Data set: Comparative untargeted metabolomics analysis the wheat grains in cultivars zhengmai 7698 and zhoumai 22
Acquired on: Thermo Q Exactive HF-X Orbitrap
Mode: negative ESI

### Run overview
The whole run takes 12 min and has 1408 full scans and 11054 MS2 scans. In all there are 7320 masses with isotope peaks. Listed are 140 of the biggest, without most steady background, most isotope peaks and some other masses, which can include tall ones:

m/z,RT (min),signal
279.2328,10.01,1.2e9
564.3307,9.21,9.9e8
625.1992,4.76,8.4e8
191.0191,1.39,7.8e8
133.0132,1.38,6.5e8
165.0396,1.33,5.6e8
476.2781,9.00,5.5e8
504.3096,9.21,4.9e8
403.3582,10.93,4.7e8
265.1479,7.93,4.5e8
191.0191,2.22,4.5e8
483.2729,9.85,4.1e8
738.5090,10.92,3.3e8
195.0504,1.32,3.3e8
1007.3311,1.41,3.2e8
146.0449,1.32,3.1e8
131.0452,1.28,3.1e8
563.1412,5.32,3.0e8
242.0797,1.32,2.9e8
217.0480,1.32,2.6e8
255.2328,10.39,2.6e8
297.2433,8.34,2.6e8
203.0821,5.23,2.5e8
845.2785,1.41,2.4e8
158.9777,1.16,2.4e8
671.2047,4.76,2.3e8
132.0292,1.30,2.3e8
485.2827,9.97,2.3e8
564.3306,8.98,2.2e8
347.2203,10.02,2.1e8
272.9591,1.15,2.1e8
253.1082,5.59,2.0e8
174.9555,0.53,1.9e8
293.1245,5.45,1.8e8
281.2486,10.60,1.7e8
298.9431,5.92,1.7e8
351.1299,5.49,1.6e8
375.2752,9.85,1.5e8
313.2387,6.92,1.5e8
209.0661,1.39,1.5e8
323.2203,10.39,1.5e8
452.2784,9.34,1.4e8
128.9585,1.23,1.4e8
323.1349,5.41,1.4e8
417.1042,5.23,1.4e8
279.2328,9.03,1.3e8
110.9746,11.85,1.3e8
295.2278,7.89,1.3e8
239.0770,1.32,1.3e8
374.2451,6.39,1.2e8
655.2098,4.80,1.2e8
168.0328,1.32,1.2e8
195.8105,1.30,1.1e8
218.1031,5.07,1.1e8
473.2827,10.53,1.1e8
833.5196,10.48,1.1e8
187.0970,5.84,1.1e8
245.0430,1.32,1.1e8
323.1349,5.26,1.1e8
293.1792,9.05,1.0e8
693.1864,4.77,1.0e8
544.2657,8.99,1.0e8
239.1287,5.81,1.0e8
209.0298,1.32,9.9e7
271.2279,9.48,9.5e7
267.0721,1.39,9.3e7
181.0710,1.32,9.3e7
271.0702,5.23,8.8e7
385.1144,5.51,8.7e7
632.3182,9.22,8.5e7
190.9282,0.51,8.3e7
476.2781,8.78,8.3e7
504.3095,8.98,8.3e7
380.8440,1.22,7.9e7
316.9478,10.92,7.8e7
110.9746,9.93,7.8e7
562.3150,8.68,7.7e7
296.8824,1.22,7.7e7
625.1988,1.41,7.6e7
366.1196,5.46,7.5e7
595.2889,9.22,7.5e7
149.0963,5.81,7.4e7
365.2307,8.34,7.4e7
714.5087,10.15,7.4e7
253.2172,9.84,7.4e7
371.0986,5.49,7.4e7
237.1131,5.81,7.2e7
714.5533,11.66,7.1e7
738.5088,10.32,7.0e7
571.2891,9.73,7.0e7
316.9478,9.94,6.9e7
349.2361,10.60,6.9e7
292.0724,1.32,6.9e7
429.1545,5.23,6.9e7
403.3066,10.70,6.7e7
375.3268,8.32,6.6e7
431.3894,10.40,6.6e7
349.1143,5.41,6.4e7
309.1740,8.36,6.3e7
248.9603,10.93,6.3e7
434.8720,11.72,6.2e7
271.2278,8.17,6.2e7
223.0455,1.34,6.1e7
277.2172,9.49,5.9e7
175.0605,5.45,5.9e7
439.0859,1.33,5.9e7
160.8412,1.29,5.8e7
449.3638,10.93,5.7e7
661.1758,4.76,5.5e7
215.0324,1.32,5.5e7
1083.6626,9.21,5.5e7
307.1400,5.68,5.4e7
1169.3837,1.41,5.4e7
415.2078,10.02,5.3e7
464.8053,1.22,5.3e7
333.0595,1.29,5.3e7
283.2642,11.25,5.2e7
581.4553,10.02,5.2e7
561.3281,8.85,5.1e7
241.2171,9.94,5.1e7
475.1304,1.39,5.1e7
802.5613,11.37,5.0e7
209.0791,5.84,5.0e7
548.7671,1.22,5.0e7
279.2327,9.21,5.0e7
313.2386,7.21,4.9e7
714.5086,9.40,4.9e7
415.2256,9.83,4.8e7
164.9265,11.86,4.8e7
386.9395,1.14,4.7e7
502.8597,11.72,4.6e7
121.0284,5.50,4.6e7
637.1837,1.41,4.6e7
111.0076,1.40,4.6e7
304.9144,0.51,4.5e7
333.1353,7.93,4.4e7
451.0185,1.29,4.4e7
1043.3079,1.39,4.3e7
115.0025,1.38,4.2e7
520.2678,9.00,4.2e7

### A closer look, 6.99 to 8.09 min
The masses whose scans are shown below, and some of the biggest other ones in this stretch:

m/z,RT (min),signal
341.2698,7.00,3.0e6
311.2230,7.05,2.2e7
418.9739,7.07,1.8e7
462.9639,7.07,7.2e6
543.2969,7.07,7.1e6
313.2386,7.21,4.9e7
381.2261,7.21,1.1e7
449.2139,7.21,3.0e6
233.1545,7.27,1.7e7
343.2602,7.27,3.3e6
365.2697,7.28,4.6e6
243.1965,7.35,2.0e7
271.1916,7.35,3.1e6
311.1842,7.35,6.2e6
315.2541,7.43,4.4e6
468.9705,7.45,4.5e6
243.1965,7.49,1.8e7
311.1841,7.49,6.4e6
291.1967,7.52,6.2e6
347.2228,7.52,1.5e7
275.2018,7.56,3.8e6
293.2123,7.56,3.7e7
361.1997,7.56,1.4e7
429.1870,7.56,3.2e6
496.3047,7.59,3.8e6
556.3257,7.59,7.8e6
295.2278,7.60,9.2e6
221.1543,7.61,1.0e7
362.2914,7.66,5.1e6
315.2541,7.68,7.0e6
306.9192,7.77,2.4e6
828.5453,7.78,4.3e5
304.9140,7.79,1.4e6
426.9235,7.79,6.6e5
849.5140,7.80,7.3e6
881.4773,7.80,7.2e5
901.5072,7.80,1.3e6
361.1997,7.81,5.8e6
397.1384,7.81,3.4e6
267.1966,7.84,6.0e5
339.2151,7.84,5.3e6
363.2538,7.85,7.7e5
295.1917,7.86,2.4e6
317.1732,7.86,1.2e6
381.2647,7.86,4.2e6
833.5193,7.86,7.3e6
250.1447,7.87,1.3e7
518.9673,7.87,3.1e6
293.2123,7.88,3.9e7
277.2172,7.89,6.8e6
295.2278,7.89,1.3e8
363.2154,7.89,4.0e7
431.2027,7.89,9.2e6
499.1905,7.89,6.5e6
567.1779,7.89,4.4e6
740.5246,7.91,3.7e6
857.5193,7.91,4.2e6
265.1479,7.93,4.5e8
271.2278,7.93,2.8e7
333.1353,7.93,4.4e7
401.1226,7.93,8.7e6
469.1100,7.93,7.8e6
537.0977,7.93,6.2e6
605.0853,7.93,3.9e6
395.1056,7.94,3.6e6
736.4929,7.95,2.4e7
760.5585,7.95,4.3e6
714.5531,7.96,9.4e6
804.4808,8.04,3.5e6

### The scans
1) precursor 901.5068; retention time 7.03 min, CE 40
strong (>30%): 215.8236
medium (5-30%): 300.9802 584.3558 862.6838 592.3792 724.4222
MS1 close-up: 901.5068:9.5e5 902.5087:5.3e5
Tentative composition C44H79NaO15P-. This ion alone may not settle the call. Much of the strong signal is not assigned to this ion.

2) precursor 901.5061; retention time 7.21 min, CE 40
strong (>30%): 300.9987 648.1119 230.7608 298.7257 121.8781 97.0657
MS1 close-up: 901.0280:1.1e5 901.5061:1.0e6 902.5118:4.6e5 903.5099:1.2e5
Tentative composition C44H79NaO15P-. This ion alone may not settle the call. Much of the strong signal is not assigned to this ion.

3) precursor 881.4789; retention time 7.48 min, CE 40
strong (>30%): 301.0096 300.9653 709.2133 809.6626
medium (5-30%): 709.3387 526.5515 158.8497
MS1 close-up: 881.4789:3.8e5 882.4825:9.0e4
Tentative composition C44H73F3O12P-.

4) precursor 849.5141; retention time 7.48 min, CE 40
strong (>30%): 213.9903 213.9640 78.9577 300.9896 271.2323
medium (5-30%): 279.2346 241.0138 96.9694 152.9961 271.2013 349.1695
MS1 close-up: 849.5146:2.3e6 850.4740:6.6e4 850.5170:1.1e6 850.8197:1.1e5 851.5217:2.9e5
Tentative composition C43H78O14P-.

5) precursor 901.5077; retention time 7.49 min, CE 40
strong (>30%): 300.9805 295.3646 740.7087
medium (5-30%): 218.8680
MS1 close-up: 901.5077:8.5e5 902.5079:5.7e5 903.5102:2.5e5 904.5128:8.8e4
Tentative composition C46H78O15P-. This ion alone may not settle the call.

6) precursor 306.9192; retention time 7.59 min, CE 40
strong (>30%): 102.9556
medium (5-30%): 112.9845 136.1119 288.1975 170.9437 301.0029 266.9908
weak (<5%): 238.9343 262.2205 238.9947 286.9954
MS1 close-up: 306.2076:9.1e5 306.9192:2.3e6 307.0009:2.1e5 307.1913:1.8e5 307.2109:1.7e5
Probably not a sample metabolite as such: salt cluster ion, C4H4O8ClNa4-. This scan alone may not settle the call.

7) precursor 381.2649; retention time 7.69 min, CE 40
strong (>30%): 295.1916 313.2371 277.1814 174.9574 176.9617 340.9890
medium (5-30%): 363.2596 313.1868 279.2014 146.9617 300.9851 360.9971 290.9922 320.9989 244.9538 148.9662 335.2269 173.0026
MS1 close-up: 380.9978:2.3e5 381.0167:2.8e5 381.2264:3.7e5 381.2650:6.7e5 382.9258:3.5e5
Tentative composition C22H37O5-. This scan alone may not settle the call. The spectrum may be mixed.

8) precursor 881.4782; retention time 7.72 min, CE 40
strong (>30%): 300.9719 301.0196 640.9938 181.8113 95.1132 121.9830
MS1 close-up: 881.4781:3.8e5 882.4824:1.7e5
Tentative composition C44H73F3O12P-. This ion alone may not settle the call.

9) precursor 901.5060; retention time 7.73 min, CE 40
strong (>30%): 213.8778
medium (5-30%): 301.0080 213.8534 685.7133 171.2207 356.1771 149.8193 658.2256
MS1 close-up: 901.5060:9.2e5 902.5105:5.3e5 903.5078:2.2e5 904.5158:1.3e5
Tentative composition C44H79NaO15P-. This ion alone may not settle the call. Much of the strong signal is not assigned to this ion.

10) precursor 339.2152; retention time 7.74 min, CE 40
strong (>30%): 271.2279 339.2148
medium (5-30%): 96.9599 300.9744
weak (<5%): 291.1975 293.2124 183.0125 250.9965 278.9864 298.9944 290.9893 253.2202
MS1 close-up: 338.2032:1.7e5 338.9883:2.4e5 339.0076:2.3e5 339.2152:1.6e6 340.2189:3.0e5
The ion is C17H32NaO5-. This ion alone may not settle the call.

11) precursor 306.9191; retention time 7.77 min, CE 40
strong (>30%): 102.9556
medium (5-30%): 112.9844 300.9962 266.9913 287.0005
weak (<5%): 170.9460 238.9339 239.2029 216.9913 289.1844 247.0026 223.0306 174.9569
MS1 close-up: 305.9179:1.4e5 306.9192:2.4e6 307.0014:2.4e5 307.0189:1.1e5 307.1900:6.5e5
Likely inorganic or metal-containing ion.

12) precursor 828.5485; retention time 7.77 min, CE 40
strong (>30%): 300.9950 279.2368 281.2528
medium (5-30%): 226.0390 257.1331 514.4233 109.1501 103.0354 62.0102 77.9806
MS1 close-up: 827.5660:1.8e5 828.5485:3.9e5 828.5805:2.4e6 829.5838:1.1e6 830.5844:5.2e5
Tentative composition C42H77F3NO11-. This ion alone may not settle the call. The spectrum may be mixed.

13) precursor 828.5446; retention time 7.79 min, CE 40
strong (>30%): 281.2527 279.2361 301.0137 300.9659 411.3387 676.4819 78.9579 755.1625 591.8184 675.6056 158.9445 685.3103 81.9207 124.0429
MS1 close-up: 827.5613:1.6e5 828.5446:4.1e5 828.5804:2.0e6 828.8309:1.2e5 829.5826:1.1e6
The ion is C42H77F3NO11-. This ion alone may not settle the call. The spectrum may be mixed.

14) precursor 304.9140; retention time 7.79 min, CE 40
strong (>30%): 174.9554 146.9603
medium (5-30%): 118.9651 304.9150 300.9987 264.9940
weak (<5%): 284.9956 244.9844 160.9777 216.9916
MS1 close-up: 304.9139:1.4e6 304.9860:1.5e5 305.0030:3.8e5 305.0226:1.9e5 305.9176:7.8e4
Likely inorganic or metal-containing ion.

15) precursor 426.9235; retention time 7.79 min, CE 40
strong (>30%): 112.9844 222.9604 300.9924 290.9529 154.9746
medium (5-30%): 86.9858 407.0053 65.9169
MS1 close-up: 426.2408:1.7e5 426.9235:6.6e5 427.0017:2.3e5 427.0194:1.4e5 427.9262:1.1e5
Likely inorganic or metal-containing ion. The spectrum may be mixed.

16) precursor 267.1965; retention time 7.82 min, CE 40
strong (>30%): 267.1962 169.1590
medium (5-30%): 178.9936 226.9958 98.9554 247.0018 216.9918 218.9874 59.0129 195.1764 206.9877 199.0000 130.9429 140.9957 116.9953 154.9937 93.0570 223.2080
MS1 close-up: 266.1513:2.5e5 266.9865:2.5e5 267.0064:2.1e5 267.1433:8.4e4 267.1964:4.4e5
Ion C16H27O3-, likely [M-H]- of C16H28O3; structure open. The spectrum may be mixed.

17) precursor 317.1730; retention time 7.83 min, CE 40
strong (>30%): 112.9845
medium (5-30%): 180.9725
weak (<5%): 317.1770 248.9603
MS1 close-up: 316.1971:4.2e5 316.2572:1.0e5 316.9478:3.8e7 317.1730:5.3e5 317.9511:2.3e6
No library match. Formula candidates: C15H29N2OS2- 0.57. If right, neutral C15H30N2OS2, [M-H]-. The spectrum may be mixed.

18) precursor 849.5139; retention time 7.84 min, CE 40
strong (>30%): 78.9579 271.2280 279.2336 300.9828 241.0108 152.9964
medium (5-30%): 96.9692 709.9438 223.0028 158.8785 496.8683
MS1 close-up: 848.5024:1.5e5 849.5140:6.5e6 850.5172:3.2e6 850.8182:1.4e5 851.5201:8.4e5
Tentatively the lipid PI 34:2;O (C43H79O14P, [M-H]-).

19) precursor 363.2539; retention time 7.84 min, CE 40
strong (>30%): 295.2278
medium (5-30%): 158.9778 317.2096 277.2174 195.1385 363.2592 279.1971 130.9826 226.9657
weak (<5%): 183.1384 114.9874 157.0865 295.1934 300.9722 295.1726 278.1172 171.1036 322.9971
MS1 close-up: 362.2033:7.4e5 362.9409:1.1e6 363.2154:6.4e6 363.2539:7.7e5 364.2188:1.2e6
The ion is C22H35O4-. This ion alone may not settle the call. The spectrum may be mixed.

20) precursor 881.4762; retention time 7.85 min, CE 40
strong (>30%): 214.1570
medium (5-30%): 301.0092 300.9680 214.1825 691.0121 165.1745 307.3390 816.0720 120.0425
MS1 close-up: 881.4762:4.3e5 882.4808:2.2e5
Tentative composition C44H73F3O12P-. This ion alone may not settle the call.

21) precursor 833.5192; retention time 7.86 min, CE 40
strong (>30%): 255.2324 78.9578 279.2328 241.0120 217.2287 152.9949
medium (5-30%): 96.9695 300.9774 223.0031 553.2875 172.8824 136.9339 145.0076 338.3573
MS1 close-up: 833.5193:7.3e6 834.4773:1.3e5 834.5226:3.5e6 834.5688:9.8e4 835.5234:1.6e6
The ion is C43H78O13P-.

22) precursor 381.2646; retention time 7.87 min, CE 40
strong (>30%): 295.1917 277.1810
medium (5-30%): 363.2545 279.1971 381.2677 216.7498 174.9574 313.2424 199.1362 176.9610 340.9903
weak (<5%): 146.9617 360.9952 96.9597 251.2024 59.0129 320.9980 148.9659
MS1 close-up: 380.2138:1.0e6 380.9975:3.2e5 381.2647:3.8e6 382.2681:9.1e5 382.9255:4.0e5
The ion is C22H37O5-. This scan alone may not settle the call.

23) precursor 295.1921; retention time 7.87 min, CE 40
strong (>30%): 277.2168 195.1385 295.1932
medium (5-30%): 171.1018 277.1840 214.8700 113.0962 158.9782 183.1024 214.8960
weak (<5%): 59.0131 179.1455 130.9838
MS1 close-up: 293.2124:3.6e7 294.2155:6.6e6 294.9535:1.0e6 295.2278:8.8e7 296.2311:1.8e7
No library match. No confident formula. The spectrum may be mixed.

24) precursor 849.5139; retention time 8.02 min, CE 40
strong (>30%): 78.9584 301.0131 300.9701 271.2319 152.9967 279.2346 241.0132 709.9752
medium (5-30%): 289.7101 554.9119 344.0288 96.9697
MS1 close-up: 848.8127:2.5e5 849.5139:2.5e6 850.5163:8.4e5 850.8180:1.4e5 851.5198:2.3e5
Tentatively the lipid PI 34:2;O (C43H79O14P, [M-H]-).

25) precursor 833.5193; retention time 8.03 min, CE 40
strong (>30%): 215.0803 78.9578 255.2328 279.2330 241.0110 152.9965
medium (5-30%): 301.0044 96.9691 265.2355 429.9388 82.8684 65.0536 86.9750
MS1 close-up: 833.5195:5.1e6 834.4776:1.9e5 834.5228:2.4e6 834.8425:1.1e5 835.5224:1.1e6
The ion is C43H78O13P-. This scan alone may not settle the call.

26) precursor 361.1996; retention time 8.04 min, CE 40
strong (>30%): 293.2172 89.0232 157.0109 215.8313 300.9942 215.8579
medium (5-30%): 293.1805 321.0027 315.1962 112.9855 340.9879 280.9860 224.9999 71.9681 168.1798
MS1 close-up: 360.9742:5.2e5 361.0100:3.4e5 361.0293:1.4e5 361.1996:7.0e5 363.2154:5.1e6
The ion is C19H30NaO5-. This ion alone may not settle the call. Much of the strong signal is not assigned to this ion. The spectrum may be mixed.

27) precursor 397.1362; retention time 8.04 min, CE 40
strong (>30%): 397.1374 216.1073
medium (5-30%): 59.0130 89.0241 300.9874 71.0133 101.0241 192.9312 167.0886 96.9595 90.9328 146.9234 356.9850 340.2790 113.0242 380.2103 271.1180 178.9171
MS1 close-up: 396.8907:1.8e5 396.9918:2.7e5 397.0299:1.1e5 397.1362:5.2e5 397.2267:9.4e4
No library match. No confident formula. The spectrum may be mixed.

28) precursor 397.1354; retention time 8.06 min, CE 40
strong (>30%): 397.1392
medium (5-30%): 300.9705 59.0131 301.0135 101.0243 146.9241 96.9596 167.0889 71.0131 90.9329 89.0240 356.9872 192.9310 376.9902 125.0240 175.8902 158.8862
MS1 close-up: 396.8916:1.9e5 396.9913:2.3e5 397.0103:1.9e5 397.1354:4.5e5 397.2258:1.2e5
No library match. No confident formula. The spectrum may be mixed.

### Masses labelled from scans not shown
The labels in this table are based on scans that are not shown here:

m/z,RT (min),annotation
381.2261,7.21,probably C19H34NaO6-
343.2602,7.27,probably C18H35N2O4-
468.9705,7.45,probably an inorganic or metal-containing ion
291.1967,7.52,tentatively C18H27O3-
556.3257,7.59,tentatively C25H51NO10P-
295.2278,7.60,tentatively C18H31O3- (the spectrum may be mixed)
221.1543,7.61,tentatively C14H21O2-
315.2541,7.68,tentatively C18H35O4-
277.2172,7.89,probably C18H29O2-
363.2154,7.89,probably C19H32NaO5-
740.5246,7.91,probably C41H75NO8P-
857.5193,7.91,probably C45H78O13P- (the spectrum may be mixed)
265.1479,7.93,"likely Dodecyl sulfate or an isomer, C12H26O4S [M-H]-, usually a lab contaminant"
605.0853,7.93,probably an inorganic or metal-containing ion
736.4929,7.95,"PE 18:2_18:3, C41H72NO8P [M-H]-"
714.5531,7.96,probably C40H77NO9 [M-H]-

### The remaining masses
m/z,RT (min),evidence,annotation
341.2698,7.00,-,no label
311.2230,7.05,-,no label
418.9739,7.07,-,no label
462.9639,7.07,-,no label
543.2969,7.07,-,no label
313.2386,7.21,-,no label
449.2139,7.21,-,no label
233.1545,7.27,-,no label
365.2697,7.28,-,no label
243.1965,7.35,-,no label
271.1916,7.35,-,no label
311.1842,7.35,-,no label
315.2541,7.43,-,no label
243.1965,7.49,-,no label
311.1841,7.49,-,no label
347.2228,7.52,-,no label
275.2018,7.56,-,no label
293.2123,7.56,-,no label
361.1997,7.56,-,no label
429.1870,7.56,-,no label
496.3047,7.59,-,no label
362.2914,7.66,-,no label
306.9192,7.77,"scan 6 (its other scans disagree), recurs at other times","probably a salt cluster ion (perhaps background, or a peak's tail)"
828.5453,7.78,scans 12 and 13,tentatively C42H77F3NO11- (the spectrum may be mixed)
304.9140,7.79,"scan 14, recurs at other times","probably an inorganic or metal-containing ion (perhaps background, or a peak's tail)"
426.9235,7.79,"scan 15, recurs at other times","probably an inorganic or metal-containing ion (perhaps background, or a peak's tail)"
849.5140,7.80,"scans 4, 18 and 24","tentatively PI 34:2;O, C43H79O14P [M-H]-"
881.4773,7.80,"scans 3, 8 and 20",tentatively C44H73F3O12P-
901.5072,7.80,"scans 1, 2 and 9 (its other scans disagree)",tentatively C44H79NaO15P- (the spectrum may be mixed)
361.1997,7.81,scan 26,probably C19H30NaO5- (the spectrum may be mixed)
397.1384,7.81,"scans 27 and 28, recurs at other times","no label (perhaps background, or a peak's tail)"
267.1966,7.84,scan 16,probably C16H28O3 [M-H]- (the spectrum may be mixed)
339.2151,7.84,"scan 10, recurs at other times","probably C17H32NaO5- (perhaps background, or a peak's tail)"
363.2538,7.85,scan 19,probably C22H35O4- (the spectrum may be mixed)
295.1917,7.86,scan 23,no label
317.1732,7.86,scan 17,no label
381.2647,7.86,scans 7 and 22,tentatively C22H37O5- (the spectrum may be mixed)
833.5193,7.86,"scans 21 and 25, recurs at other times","probably C43H78O13P- (perhaps background, or a peak's tail)"
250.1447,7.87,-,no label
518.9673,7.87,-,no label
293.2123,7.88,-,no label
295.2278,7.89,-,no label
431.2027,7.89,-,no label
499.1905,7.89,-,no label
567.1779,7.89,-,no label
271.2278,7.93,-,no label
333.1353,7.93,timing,"probably [M-H+HCOONa]- of the molecule that gives 265.1479 (likely Dodecyl sulfate or an isomer), usually a lab contaminant"
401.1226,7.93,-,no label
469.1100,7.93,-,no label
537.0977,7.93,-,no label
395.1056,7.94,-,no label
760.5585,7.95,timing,probably [M+HCOO]- of the molecule that gives 714.5531 (C40H77NO9)
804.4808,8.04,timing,probably [M-H+HCOONa]- of the molecule that gives 736.4929 (PE 18:2_18:3)

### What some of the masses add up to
- At 7.93 min, 2 masses probably come from one molecule, likely Dodecyl sulfate or an isomer (C12H26O4S), usually a lab contaminant: 265.1479 [M-H]- and 333.1353 [M-H+HCOONa]-.
- At 7.95 min, 2 masses probably come from one molecule, PE 18:2_18:3 (C41H72NO8P): 736.4929 [M-H]- and 804.4808 [M-H+HCOONa]-.
- At 7.96 min, 2 masses probably come from one molecule, C40H77NO9: 714.5531 [M-H]- and 760.5585 [M+HCOO]-.